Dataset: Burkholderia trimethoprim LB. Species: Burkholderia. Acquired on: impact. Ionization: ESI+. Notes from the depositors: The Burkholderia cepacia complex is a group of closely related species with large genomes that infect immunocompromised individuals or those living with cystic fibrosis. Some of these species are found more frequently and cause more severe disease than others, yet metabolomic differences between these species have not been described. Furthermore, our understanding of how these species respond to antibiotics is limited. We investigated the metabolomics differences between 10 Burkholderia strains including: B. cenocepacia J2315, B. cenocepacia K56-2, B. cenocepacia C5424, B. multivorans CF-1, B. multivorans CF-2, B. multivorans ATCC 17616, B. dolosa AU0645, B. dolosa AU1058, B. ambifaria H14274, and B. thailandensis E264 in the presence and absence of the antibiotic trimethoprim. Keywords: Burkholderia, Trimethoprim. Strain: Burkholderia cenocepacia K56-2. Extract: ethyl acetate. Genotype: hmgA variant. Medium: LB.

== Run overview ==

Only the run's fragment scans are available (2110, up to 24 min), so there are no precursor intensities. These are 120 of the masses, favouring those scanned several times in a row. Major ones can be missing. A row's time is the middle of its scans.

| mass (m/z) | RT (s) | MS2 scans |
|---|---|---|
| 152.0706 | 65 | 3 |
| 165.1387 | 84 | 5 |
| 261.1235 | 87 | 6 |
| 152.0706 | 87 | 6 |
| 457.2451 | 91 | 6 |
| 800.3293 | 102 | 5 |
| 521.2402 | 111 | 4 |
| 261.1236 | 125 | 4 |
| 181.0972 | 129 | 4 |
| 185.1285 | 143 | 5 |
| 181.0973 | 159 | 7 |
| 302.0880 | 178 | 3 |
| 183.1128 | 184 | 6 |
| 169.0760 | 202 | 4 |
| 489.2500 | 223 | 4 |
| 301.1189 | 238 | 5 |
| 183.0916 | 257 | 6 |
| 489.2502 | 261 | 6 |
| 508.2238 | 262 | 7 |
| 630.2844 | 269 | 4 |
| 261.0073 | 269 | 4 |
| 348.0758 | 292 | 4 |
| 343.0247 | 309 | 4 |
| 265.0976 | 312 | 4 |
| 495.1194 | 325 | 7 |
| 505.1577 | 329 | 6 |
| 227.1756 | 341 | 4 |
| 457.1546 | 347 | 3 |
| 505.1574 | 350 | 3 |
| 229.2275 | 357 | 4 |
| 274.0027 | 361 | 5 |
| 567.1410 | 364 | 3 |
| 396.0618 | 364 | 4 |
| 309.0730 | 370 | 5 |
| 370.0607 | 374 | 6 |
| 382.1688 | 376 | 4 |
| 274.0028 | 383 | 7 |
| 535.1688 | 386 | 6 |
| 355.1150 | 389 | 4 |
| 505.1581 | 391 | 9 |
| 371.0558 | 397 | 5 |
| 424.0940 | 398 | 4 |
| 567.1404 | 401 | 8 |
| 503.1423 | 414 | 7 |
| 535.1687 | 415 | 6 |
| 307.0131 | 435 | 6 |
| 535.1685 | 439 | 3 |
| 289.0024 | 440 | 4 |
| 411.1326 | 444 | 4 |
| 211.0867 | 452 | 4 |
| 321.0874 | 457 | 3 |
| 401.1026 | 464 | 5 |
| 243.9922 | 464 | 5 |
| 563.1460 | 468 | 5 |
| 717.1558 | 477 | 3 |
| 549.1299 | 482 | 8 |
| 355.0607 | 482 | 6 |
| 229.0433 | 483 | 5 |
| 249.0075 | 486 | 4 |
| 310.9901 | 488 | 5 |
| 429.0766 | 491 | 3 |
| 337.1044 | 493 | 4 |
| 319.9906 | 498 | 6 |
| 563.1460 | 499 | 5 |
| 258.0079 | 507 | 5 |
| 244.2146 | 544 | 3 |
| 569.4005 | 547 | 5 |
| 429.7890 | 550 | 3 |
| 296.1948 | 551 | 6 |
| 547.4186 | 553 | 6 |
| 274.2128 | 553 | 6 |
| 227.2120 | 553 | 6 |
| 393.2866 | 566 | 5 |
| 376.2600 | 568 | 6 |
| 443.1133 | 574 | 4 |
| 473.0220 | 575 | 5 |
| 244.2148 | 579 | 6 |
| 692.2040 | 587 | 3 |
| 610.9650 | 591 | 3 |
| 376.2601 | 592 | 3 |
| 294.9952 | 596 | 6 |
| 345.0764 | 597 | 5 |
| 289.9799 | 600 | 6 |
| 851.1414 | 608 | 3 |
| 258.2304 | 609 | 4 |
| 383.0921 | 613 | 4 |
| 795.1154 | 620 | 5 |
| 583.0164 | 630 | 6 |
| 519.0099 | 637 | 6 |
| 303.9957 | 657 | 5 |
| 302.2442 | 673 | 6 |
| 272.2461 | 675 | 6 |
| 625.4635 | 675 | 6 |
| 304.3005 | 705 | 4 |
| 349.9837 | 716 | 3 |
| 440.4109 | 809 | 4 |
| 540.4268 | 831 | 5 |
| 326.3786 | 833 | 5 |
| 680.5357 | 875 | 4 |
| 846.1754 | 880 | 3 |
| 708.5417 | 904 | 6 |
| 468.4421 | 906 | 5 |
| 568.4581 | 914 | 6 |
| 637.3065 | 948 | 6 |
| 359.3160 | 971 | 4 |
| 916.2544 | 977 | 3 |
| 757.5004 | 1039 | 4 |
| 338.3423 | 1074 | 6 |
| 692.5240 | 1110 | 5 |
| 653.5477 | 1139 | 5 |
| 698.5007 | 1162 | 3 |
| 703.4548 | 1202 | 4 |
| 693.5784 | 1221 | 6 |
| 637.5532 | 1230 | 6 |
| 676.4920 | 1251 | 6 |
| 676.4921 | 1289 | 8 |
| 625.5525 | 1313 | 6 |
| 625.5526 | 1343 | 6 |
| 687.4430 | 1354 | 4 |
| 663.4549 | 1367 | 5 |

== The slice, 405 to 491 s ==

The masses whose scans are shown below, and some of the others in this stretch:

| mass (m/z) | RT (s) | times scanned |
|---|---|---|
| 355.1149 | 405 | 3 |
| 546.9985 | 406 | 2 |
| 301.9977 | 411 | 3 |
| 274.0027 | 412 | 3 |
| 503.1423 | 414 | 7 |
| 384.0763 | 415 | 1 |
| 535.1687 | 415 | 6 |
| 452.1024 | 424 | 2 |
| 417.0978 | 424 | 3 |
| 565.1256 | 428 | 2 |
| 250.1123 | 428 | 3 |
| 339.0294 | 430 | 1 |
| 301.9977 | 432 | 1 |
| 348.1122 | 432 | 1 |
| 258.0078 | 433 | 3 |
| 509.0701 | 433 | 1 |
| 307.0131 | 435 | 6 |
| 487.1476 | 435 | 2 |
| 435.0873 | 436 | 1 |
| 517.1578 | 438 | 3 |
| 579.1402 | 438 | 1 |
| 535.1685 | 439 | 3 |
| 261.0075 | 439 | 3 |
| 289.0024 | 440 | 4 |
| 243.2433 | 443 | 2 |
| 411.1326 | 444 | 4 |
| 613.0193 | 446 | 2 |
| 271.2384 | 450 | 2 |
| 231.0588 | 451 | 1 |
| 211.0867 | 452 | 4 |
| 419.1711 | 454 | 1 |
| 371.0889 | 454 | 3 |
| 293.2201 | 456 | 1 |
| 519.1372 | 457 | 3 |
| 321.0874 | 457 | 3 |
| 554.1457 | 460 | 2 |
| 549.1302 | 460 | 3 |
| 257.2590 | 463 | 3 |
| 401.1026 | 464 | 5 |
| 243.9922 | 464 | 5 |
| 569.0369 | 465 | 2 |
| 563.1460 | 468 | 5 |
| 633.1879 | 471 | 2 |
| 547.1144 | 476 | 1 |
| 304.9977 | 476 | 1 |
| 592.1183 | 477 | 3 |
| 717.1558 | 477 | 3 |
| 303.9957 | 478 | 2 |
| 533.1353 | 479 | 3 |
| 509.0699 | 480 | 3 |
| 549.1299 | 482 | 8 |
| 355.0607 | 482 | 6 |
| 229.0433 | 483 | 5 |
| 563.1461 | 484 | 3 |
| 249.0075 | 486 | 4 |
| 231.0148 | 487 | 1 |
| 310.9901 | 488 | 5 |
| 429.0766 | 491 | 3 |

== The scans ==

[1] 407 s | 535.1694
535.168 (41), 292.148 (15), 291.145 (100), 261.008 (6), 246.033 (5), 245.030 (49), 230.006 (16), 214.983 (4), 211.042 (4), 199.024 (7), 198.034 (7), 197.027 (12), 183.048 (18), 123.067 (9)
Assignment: Tentative composition C24H31N4O6S2+. Another ion of the same compound would help confirm this.
Peak formulas, by exact mass: 535.168 C24H31N4O6S2+ (precursor); 214.983 C8H7O3S2+; 211.042 C10H11O3S+; 123.067 C5H7N4+

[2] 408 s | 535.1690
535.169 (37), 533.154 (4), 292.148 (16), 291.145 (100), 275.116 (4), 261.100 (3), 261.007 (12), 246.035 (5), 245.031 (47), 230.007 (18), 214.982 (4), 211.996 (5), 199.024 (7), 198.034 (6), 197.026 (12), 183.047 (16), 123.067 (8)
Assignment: Tentative composition C24H31N4O6S2+. Another ion of the same compound would help confirm this.
Peak formulas, by exact mass: 535.169 C24H31N4O6S2+ (precursor); 214.982 C8H7O3S2+; 197.026 C9H9O3S+; 183.047 C9H11O2S+; 123.067 C5H7N4+

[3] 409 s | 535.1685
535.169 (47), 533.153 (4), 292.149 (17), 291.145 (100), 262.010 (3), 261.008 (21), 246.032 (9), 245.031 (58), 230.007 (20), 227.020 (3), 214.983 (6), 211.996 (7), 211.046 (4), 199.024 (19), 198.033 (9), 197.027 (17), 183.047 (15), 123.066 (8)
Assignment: Tentative composition C24H31N4O6S2+. Another ion of the same compound would help confirm this.
Peak formulas, by exact mass: 535.169 C24H31N4O6S2+ (precursor); 214.983 C8H7O3S2+; 211.996 C3H6N3O6S+; 197.027 C9H9O3S+; 183.047 C9H11O2S+; 123.066 C5H7N4+

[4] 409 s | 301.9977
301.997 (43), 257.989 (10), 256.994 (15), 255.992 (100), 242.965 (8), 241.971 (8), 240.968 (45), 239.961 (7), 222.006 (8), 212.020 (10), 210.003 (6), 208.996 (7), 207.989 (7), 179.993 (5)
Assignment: Reads as metal adduct ion.

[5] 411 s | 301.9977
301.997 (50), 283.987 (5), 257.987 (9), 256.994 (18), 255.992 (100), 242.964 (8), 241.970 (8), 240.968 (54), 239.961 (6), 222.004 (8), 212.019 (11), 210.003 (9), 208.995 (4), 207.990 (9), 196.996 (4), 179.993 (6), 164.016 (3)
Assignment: Reads as metal adduct ion.

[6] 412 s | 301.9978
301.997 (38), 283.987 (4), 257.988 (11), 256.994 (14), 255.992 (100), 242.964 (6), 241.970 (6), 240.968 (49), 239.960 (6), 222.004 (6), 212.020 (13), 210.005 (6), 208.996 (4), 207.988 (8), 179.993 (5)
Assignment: Reads as metal adduct ion.

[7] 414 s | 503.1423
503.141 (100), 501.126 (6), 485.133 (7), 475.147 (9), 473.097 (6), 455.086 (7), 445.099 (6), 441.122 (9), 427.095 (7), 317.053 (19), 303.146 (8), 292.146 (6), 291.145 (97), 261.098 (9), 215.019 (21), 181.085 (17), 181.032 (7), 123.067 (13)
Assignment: Ion C23H27N4O5S2+, likely [M+H]+ of C23H26N4O5S2; structure open.
Peak formulas, by exact mass: 503.141 C23H27N4O5S2+ (precursor); 475.147 C22H27N4O4S2+; 445.099 C20H21N4O4S2+; 441.122 C21H21N4O5S+; 303.146 C15H19N4O3+; 291.145 C14H19N4O3+; 181.085 C10H13O3+; 181.032 C9H9O2S+; 123.067 C5H7N4+

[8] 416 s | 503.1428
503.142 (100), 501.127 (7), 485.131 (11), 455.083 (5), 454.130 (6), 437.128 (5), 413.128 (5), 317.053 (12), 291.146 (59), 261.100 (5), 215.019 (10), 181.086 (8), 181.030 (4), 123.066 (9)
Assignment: Tentative composition C23H27N4O5S2+. A better scan would help confirm this.
Peak formulas, by exact mass: 503.142 C23H27N4O5S2+ (precursor); 485.131 C23H25N4O4S2+; 455.083 C21H19N4O4S2+; 437.128 C22H21N4O4S+; 413.128 C20H21N4O4S+; 291.146 C16H21NO4+•; 215.019 C9H11O2S2+; 181.086 C10H13O3+; 123.066 C5H7N4+

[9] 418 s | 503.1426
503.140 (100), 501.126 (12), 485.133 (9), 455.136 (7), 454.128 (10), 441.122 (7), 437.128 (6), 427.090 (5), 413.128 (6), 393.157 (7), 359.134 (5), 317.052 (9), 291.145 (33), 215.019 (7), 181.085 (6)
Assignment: Tentative composition C23H27N4O5S2+. A better scan would help confirm this.
Peak formulas, by exact mass: 503.140 C23H27N4O5S2+ (precursor); 455.136 C22H23N4O5S+; 454.128 C22H22N4O5S+•; 441.122 C21H21N4O5S+; 437.128 C22H21N4O4S+; 413.128 C20H21N4O4S+; 291.145 C14H19N4O3+; 181.085 C10H13O3+

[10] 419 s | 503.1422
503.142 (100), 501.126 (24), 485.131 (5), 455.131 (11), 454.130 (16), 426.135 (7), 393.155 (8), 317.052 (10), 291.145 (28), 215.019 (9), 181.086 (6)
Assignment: Tentative composition C23H27N4O5S2+. A better scan would help confirm this.
Peak formulas, by exact mass: 503.142 C23H27N4O5S2+ (precursor); 485.131 C23H25N4O4S2+; 454.130 C22H22N4O5S+•; 393.155 C21H21N4O4+; 291.145 C14H19N4O3+; 181.086 C10H13O3+

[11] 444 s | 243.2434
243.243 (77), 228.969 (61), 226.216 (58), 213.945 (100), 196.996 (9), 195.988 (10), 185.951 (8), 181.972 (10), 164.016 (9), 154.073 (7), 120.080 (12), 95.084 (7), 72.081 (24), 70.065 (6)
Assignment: Ion formula C14H31N2O+; adduct and structure open. A better scan would help confirm this. Much of the strong signal is not assigned to this ion.

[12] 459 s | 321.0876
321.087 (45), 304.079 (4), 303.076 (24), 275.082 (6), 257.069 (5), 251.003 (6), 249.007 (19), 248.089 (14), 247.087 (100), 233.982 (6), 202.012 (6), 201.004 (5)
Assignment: Mass differences fit H2O to 303.076, C2H2O3 to 247.087. No confident formula. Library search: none.

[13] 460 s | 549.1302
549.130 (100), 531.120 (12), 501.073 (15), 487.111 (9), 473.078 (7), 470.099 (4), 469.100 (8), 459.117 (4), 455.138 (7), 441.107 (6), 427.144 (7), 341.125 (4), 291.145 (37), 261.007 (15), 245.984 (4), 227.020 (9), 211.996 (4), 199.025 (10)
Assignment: Mass differences fit H2O to 531.120. No confident formula. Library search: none.

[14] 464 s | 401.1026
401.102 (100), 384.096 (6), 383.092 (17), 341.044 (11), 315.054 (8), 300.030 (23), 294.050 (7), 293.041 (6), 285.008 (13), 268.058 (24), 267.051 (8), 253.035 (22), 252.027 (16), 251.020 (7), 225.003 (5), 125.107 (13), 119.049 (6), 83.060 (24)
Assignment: Reads as metal adduct ion.

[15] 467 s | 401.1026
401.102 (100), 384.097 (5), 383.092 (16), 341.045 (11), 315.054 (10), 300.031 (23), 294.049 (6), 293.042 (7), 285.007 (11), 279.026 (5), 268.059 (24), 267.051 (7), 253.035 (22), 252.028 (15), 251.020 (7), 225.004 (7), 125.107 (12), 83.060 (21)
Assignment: Reads as metal adduct ion.

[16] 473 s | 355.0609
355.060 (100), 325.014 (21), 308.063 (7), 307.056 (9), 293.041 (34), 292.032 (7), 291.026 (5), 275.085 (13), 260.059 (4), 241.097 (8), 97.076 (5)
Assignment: Ion C15H19N2O2S3+, likely [M+H]+ of C15H18N2O2S3; structure open.
Peak formulas, by exact mass: 355.060 C15H19N2O2S3+ (precursor); 307.056 C14H15N2O2S2+; 293.041 C13H13N2O2S2+; 292.032 C13H12N2O2S2+•; 291.026 C13H11N2O2S2+; 275.085 C14H15N2O2S+; 97.076 C5H9N2+

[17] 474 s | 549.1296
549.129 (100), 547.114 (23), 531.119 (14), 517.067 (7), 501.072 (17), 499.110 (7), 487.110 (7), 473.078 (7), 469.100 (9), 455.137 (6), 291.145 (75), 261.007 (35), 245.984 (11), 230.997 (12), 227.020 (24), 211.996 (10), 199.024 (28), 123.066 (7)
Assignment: Precursor ion composition C21H19F2N8O8+; no structure assigned.
Peak formulas, by exact mass: 549.129 C21H19F2N8O8+ (precursor); 531.119 C21H17F2N8O7+; 499.110 C20H16FN8O7+; 487.110 C19H16FN8O7+; 123.066 C5H7N4+

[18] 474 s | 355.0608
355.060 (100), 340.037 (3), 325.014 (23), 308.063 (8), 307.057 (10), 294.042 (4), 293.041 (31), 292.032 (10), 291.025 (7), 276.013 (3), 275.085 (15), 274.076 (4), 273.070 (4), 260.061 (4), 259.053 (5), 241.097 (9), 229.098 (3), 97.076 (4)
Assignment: Ion C15H19N2O2S3+, likely [M+H]+ of C15H18N2O2S3; structure open.
Peak formulas, by exact mass: 355.060 C15H19N2O2S3+ (precursor); 325.014 C13H13N2O2S3+; 308.063 C14H16N2O2S2+•; 307.057 C14H15N2O2S2+; 293.041 C13H13N2O2S2+; 292.032 C13H12N2O2S2+•; 291.025 C13H11N2O2S2+; 276.013 C13H10NO2S2+; 275.085 C14H15N2O2S+; 274.076 C14H14N2O2S+•; 273.070 C14H13N2O2S+; 260.061 C13H12N2O2S+•; 259.053 C13H11N2O2S+; 97.076 C5H9N2+

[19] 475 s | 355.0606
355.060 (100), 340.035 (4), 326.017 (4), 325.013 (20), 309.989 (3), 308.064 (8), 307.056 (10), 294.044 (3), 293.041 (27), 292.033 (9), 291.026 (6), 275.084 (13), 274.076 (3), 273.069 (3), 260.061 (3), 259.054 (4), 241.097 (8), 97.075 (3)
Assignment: Ion C15H19N2O2S3+, likely [M+H]+ of C15H18N2O2S3; structure open.
Peak formulas, by exact mass: 355.060 C15H19N2O2S3+ (precursor); 340.035 C14H16N2O2S3+•; 325.013 C13H13N2O2S3+; 308.064 C14H16N2O2S2+•; 307.056 C14H15N2O2S2+; 293.041 C13H13N2O2S2+; 292.033 C13H12N2O2S2+•; 291.026 C13H11N2O2S2+; 275.084 C14H15N2O2S+; 274.076 C14H14N2O2S+•; 273.069 C14H13N2O2S+; 260.061 C13H12N2O2S+•; 259.054 C13H11N2O2S+; 97.075 C5H9N2+

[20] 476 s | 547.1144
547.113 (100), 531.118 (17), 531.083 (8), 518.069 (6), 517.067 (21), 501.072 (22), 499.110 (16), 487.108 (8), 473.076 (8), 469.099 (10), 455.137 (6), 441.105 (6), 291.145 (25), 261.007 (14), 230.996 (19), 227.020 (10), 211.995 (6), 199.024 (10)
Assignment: Mass differences fit C2H6O to 501.072, CH4S to 499.110. No confident formula. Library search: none.

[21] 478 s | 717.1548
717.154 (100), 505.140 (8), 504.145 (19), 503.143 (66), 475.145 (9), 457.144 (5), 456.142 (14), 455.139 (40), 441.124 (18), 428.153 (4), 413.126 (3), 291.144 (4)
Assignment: Tentative formulas, best first: C29H34ClN2O17+ 0.15. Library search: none.

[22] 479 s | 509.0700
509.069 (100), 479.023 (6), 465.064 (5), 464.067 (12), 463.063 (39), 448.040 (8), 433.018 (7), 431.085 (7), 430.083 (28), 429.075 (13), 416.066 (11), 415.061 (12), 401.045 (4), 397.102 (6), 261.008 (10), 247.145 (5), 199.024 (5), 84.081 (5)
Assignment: Mass differences fit CH2O2 to 463.063. By mass alone: 84.081 C5H10N+. No confident formula. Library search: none.

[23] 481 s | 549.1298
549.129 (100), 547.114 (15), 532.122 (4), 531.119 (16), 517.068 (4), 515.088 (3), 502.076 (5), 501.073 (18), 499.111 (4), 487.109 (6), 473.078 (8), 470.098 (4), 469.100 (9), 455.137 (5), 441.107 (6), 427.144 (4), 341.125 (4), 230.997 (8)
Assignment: Precursor ion composition C21H19F2N8O8+; no structure assigned.
Peak formulas, by exact mass: 549.129 C21H19F2N8O8+ (precursor); 531.119 C21H17F2N8O7+; 515.088 C20H13F2N8O7+; 487.109 C19H16FN8O7+; 473.078 C20H13F2N5O7+•; 427.144 C19H17F2N8O2+

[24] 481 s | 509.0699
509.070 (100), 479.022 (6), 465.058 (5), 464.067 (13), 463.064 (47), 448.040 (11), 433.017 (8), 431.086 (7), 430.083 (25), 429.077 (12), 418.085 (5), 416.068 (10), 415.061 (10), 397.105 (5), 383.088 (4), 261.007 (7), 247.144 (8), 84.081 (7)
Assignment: Mass differences fit CH2O2 to 463.064. By mass alone: 84.081 C5H10N+. No confident formula. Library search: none.

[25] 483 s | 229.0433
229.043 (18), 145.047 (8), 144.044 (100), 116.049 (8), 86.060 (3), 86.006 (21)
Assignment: Ion C12H9N2OS+, likely [M+H]+ of C12H8N2OS; structure open. Likely class: Indoles and derivatives.
Peak formulas, by exact mass: 229.043 C12H9N2OS+ (precursor); 144.044 C9H6NO+; 116.049 C8H6N+; 86.006 C3H4NS+

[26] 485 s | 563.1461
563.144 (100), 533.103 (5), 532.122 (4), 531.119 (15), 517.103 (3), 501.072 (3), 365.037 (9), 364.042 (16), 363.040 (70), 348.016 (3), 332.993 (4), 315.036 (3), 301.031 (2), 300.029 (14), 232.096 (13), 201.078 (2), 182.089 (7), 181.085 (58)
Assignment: Mass differences fit CH4O to 531.119. No confident formula. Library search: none.

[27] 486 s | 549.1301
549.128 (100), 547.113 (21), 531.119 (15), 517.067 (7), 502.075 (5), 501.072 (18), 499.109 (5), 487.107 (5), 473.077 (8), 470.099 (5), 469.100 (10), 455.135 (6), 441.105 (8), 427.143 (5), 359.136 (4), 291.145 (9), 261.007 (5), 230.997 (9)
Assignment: Mass differences fit H2O to 531.119. Tentative formulas, best first: C23H25N4O10S+ 0.16. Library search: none.

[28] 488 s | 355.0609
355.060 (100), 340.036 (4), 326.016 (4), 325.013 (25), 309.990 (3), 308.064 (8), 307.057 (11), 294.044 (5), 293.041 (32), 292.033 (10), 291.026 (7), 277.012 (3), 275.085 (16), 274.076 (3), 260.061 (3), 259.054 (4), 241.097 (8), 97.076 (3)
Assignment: Ion C15H19N2O2S3+, likely [M+H]+ of C15H18N2O2S3; structure open.
Peak formulas, by exact mass: 355.060 C15H19N2O2S3+ (precursor); 340.036 C14H16N2O2S3+•; 325.013 C13H13N2O2S3+; 308.064 C14H16N2O2S2+•; 307.057 C14H15N2O2S2+; 293.041 C13H13N2O2S2+; 292.033 C13H12N2O2S2+•; 291.026 C13H11N2O2S2+; 277.012 C9H13N2O2S3+; 275.085 C14H15N2O2S+; 274.076 C14H14N2O2S+•; 260.061 C13H12N2O2S+•; 259.054 C13H11N2O2S+; 97.076 C5H9N2+

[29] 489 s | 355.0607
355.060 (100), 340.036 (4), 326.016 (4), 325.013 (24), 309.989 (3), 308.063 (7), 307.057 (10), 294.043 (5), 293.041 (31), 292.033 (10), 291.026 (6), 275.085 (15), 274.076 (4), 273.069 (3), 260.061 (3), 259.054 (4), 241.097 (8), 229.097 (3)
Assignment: Ion C15H19N2O2S3+, likely [M+H]+ of C15H18N2O2S3; structure open.
Peak formulas, by exact mass: 340.036 C14H16N2O2S3+•; 325.013 C13H13N2O2S3+; 308.063 C14H16N2O2S2+•; 307.057 C14H15N2O2S2+; 293.041 C13H13N2O2S2+; 292.033 C13H12N2O2S2+•; 291.026 C13H11N2O2S2+; 275.085 C14H15N2O2S+; 274.076 C14H14N2O2S+•; 273.069 C14H13N2O2S+; 260.061 C13H12N2O2S+•; 259.054 C13H11N2O2S+

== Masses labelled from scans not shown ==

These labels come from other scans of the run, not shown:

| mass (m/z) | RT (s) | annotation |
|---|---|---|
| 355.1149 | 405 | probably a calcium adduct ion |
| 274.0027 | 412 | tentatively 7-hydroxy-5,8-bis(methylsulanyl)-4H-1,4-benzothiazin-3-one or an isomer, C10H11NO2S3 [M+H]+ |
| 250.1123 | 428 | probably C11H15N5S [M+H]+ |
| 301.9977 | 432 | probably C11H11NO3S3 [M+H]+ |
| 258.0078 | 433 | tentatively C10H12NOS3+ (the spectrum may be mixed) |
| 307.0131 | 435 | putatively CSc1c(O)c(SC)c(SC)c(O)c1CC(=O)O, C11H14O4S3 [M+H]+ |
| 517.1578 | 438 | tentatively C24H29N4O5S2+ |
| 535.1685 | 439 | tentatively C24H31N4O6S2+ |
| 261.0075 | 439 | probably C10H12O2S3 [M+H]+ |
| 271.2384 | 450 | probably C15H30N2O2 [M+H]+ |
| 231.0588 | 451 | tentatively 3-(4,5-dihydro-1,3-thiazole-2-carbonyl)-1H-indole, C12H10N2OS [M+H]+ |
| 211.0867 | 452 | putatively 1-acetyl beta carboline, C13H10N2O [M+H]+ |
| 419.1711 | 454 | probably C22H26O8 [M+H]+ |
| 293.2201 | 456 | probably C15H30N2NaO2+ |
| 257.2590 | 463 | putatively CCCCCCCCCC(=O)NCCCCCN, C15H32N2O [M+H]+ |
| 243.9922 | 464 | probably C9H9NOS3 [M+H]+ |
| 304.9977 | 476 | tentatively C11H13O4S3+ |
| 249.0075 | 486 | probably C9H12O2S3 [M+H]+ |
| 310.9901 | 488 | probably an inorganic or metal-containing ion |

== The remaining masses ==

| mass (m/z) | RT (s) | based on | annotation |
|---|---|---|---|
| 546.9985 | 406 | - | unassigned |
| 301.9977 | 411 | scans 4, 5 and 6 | probably a metal adduct ion |
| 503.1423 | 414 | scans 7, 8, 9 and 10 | probably C23H26N4O5S2 [M+H]+ |
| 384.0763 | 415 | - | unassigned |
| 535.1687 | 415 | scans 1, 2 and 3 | tentatively C24H31N4O6S2+ |
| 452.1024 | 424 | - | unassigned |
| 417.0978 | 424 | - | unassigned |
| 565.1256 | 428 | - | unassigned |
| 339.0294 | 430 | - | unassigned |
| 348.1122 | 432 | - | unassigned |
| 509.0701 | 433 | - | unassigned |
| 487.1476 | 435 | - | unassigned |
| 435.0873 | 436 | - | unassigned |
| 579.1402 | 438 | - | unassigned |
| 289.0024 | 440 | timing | probably [M+H-H2O]+ of the molecule that gives 307.0131 (putatively CSc1c(O)c(SC)c(SC)c(O)c1CC(=O)O) |
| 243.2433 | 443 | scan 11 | probably C14H31N2O+ (the spectrum may be mixed) |
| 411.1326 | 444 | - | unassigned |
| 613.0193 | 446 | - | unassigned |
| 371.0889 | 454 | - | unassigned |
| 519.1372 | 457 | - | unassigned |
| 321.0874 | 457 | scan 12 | unassigned |
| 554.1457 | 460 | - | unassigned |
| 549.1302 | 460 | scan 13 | unassigned |
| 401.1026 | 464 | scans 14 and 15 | probably a metal adduct ion |
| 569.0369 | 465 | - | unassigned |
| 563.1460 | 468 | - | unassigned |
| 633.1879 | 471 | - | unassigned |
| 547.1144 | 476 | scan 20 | unassigned |
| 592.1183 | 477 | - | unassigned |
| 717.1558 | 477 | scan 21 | unassigned |
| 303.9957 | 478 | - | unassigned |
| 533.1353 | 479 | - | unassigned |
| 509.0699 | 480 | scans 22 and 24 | unassigned |
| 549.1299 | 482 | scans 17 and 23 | C21H19F2N8O8+ |
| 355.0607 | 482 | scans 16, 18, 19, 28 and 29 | probably C15H18N2O2S3 [M+H]+ |
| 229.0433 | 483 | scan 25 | probably C12H8N2OS [M+H]+ |
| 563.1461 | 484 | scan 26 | unassigned |
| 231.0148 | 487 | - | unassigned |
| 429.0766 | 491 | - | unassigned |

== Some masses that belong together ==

- At 435 s, 2 masses probably come from one molecule, putatively CSc1c(O)c(SC)c(SC)c(O)c1CC(=O)O (C11H14O4S3): 307.0131 [M+H]+ and 289.0024 [M+H-H2O]+.